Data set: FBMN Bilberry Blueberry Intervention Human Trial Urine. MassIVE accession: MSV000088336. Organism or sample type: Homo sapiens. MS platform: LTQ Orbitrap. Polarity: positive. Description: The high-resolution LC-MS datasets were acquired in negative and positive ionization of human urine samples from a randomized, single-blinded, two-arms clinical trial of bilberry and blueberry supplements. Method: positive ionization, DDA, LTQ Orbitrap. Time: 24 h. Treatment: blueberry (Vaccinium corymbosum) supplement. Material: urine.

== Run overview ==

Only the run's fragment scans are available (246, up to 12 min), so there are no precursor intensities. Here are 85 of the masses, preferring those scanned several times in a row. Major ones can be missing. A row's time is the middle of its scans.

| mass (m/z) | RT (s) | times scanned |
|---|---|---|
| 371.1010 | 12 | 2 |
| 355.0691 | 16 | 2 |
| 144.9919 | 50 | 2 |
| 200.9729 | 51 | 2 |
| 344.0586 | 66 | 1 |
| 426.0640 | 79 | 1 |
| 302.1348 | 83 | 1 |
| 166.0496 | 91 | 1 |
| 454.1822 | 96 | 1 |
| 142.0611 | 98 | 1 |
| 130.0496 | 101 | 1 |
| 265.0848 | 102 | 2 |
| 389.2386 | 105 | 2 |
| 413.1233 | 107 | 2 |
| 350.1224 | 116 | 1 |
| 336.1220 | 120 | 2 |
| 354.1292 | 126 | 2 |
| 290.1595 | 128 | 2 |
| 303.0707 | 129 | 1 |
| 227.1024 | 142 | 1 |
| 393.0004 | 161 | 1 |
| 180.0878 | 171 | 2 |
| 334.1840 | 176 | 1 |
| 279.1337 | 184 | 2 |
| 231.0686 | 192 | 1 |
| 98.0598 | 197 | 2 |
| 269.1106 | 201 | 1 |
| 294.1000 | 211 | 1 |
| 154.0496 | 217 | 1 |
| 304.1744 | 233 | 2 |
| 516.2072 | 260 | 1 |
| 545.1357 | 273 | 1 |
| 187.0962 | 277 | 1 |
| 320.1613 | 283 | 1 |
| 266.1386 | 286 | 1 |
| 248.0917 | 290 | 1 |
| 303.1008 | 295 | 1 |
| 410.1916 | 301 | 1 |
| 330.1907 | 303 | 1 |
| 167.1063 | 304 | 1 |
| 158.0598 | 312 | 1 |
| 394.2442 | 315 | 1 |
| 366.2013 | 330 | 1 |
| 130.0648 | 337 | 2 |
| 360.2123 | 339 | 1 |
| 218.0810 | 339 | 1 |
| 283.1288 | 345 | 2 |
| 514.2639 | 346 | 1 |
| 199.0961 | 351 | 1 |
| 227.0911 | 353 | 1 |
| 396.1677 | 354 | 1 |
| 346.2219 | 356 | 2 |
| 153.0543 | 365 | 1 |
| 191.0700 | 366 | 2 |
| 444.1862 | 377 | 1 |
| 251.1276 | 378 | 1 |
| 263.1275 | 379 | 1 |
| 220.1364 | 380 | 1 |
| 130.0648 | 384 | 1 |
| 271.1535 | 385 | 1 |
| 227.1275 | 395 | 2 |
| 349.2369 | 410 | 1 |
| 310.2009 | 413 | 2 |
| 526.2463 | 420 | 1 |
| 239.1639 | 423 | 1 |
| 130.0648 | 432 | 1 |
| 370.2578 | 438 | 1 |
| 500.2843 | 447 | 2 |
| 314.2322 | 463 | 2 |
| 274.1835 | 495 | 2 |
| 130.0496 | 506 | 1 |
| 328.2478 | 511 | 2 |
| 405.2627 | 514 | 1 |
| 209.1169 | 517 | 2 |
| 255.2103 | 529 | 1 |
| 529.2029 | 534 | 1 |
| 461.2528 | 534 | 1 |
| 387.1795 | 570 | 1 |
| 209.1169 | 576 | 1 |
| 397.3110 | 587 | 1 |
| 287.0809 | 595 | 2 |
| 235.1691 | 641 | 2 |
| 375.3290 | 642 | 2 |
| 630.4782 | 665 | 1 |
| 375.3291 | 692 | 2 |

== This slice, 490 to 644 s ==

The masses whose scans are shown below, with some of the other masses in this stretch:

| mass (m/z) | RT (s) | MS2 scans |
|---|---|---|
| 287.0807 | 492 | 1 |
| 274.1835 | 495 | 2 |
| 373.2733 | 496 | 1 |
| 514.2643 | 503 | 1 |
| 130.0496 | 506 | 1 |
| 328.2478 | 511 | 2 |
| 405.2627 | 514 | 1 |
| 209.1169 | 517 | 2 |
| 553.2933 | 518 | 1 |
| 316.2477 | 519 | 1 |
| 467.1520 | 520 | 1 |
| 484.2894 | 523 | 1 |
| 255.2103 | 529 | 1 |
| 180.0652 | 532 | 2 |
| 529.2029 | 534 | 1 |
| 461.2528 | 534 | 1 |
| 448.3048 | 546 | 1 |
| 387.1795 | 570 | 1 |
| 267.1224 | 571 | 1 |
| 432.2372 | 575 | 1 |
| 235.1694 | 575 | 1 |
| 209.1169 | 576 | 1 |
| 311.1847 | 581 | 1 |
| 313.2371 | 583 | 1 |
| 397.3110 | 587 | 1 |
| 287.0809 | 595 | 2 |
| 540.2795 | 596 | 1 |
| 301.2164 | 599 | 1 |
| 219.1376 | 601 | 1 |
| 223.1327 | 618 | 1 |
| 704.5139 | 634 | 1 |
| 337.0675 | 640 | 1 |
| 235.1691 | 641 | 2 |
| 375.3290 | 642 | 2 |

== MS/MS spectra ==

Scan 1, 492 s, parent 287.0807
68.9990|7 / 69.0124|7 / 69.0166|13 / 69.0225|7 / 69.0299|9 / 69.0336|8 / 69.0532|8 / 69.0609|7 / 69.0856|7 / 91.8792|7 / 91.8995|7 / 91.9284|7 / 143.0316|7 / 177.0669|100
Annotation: C9H21O6P2+; most likely C9H20O6P2 as [M+H]+. No structure assigned. Confidence 0.74.
Assigned peaks: 177.0669 C7H14O3P+; 69.0336 C4H5O+
Chance of each structure for C9H20O6P2 [M+H]+: CCC1(COP(C)(=O)OC)COP(C)(=O)OC1: 0.38; something else: 0.62

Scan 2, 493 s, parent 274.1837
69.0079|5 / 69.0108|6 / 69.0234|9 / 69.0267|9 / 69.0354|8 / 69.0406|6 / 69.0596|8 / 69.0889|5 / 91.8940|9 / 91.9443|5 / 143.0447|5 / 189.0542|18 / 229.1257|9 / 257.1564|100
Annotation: Ion formula probably C14H28NO2S+. Confidence 0.57.
Assigned peaks: 257.1564 C14H25O2S+; 229.1257 C12H21O2S+

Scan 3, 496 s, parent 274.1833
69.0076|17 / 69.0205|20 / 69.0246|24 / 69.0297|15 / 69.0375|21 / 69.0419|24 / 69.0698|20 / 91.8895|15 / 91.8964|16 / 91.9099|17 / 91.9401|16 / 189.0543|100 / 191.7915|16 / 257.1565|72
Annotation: Ion formula probably C14H28NO2S+. This scan alone may not settle the call. Some main peaks are unassigned, so the spectrum may be mixed.

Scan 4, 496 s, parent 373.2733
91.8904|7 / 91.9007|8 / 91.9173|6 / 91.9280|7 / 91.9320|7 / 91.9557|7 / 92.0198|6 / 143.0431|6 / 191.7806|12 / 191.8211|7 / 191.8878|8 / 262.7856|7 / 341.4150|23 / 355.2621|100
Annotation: C24H37O3+; most likely C24H36O3 as [M+H]+. No structure assigned. Confidence 0.81.
Assigned peaks: 355.2621 C24H35O2+

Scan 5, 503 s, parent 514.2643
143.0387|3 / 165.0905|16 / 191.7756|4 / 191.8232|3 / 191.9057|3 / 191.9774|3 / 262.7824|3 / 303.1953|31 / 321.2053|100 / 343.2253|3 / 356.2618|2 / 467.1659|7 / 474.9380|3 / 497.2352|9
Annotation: C25H40NO10+; most likely C25H36O10 as [M+NH4]+. No structure assigned. Confidence 0.97.
Assigned peaks: 497.2352 C25H37O10+; 321.2053 C19H29O4+; 303.1953 C19H27O3+; 165.0905 C10H13O2+

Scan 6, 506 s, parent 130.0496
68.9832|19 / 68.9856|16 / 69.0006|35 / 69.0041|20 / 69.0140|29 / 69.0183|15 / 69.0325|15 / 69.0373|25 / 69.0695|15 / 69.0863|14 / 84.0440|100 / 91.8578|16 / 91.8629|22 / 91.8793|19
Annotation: Ion formula C5H8NO3+; adduct and structure open. Some main peaks are unassigned, so the spectrum may be mixed.

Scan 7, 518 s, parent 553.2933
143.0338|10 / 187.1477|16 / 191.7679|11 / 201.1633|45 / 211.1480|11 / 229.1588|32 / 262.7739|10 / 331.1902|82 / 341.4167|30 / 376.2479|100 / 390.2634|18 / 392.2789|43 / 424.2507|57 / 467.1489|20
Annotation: Ion formula probably C28H45N2O7S+. Confidence 0.58.
Assigned peaks: 424.2507 C23H38NO4S+; 392.2789 C23H38NO4+; 390.2634 C23H36NO4+; 376.2479 C22H34NO4+; 331.1902 C20H27O4+; 229.1588 C16H21O+; 211.1480 C16H19+; 201.1633 C15H21+; 187.1477 C14H19+; 143.0338 C6H7O4+

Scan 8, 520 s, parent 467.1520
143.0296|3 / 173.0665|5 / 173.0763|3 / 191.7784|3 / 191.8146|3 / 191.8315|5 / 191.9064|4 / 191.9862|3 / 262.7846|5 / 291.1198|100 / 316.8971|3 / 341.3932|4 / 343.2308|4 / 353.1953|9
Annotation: Ion formula probably C20H28NaO11+. Another ion of the same compound would help confirm this. Confidence 0.74.
Assigned peaks: 291.1198 C14H20NaO5+

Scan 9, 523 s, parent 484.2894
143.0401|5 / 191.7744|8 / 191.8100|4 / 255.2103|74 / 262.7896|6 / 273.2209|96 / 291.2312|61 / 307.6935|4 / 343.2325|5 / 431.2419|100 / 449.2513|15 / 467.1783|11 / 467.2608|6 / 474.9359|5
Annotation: [M+NH4]+ of C25H38O8; a weak lead is Androsterone glucuronide, CC12CCC3C(CCC4CC(OC5OC(C(=O)O)C(O)C(O)C5O)CCC43C)C1CCC2=O or something close to it. Confidence 0.55. Likely class: Steroids and steroid derivatives.
Assigned peaks: 449.2513 C25H37O7+; 431.2419 C25H35O6+; 291.2312 C19H31O2+; 273.2209 C19H29O+; 255.2103 C19H27+

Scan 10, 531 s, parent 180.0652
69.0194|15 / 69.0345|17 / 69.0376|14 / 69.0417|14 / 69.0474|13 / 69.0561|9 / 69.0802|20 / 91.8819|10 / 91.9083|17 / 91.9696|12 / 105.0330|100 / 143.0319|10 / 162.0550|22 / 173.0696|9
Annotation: Tentatively Hippuric acid, O=C(O)CNC(=O)c1ccccc1 (C9H9NO3, [M+H]+).

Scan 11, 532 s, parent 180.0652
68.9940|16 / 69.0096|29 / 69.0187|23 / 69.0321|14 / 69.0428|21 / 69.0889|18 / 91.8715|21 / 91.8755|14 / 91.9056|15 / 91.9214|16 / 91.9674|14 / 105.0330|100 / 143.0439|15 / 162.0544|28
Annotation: C9H10NO3+; most likely C9H9NO3 as [M+H]+. No structure assigned. Some main peaks are unassigned, so the spectrum may be mixed.

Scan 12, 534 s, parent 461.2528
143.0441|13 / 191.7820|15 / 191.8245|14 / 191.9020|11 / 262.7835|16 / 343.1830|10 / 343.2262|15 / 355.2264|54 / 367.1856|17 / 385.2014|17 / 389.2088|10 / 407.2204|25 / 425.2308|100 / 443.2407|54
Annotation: Ion formula C26H37O7+; adduct and structure open. Confidence 0.98.
Assigned peaks: 443.2407 C26H35O6+; 425.2308 C26H33O5+; 407.2204 C26H31O4+; 389.2088 C26H29O3+; 385.2014 C23H29O5+; 355.2264 C23H31O3+; 343.2262 C22H31O3+

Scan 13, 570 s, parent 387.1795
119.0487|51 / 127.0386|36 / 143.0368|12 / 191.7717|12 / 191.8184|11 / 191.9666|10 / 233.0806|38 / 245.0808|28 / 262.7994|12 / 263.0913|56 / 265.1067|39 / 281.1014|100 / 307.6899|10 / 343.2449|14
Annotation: Ion formula probably C22H27O6+. Confidence 0.85.
Assigned peaks: 281.1014 C14H17O6+; 265.1067 C14H17O5+; 263.0913 C14H15O5+; 245.0808 C14H13O4+; 233.0806 C13H13O4+; 127.0386 C6H7O3+; 119.0487 C8H7O+

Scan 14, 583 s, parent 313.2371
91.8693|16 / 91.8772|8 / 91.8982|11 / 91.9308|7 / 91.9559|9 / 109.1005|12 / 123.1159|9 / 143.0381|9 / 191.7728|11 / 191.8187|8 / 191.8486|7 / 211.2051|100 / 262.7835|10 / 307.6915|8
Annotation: Ion formula C18H33O4+; adduct and structure open. Confidence 0.98.
Assigned peaks: 211.2051 C14H27O+; 123.1159 C9H15+; 109.1005 C8H13+

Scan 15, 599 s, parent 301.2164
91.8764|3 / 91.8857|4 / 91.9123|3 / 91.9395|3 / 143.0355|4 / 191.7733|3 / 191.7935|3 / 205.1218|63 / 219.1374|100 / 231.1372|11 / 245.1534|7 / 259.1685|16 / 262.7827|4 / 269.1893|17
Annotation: Ion formula probably C20H29O2+. Confidence 0.73.
Assigned peaks: 269.1893 C19H25O+; 259.1685 C17H23O2+; 245.1534 C16H21O2+; 231.1372 C15H19O2+; 219.1374 C14H19O2+; 205.1218 C13H17O2+

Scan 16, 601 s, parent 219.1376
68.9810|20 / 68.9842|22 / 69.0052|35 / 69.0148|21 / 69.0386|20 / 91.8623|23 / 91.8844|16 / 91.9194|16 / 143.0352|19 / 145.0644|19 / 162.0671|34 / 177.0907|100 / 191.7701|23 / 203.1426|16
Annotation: Ion formula probably C14H19O2+. Some main peaks are unassigned, so the spectrum may be mixed.

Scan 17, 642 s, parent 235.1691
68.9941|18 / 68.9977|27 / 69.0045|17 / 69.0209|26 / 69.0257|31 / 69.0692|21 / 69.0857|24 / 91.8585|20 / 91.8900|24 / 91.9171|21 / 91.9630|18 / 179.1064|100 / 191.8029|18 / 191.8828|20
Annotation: C15H23O2+; most likely C15H22O2 as [M+H]+. No structure assigned. Some main peaks are unassigned, so the spectrum may be mixed.

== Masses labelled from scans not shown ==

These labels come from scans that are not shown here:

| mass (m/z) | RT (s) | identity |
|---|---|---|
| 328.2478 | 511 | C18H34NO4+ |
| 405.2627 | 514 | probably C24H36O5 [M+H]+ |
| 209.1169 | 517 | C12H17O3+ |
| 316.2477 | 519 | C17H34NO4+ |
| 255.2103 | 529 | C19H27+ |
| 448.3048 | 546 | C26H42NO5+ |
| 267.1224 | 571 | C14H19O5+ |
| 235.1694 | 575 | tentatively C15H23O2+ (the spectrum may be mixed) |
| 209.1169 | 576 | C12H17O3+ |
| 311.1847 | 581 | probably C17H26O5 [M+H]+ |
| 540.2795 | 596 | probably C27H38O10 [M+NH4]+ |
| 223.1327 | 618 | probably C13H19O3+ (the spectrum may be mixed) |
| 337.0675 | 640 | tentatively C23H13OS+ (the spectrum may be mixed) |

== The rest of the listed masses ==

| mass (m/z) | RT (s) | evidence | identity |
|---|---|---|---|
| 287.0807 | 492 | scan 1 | probably C9H20O6P2 [M+H]+ |
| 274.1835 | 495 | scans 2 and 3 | tentatively C14H28NO2S+ |
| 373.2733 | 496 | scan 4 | probably C24H36O3 [M+H]+ |
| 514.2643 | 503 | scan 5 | probably C25H36O10 [M+NH4]+ |
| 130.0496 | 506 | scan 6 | probably C5H8NO3+ (the spectrum may be mixed) |
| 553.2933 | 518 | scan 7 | tentatively C28H45N2O7S+ |
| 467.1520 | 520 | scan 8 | tentatively C20H28NaO11+ |
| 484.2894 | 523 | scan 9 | tentatively Androsterone glucuronide or an isomer, C25H38O8 [M+NH4]+ |
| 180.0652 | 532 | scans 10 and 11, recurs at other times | tentatively Hippuric acid, C9H9NO3 [M+H]+ (perhaps background, or a peak's tail) |
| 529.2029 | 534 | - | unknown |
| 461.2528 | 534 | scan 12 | C26H37O7+ |
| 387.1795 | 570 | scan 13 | tentatively C22H27O6+ |
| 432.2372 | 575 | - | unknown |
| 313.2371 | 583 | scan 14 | C18H33O4+ |
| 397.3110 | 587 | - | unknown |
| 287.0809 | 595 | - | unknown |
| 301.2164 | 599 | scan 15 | tentatively C20H29O2+ |
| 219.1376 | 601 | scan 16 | tentatively C14H19O2+ (the spectrum may be mixed) |
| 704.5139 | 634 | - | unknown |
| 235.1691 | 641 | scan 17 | probably C15H22O2 [M+H]+ (the spectrum may be mixed) |
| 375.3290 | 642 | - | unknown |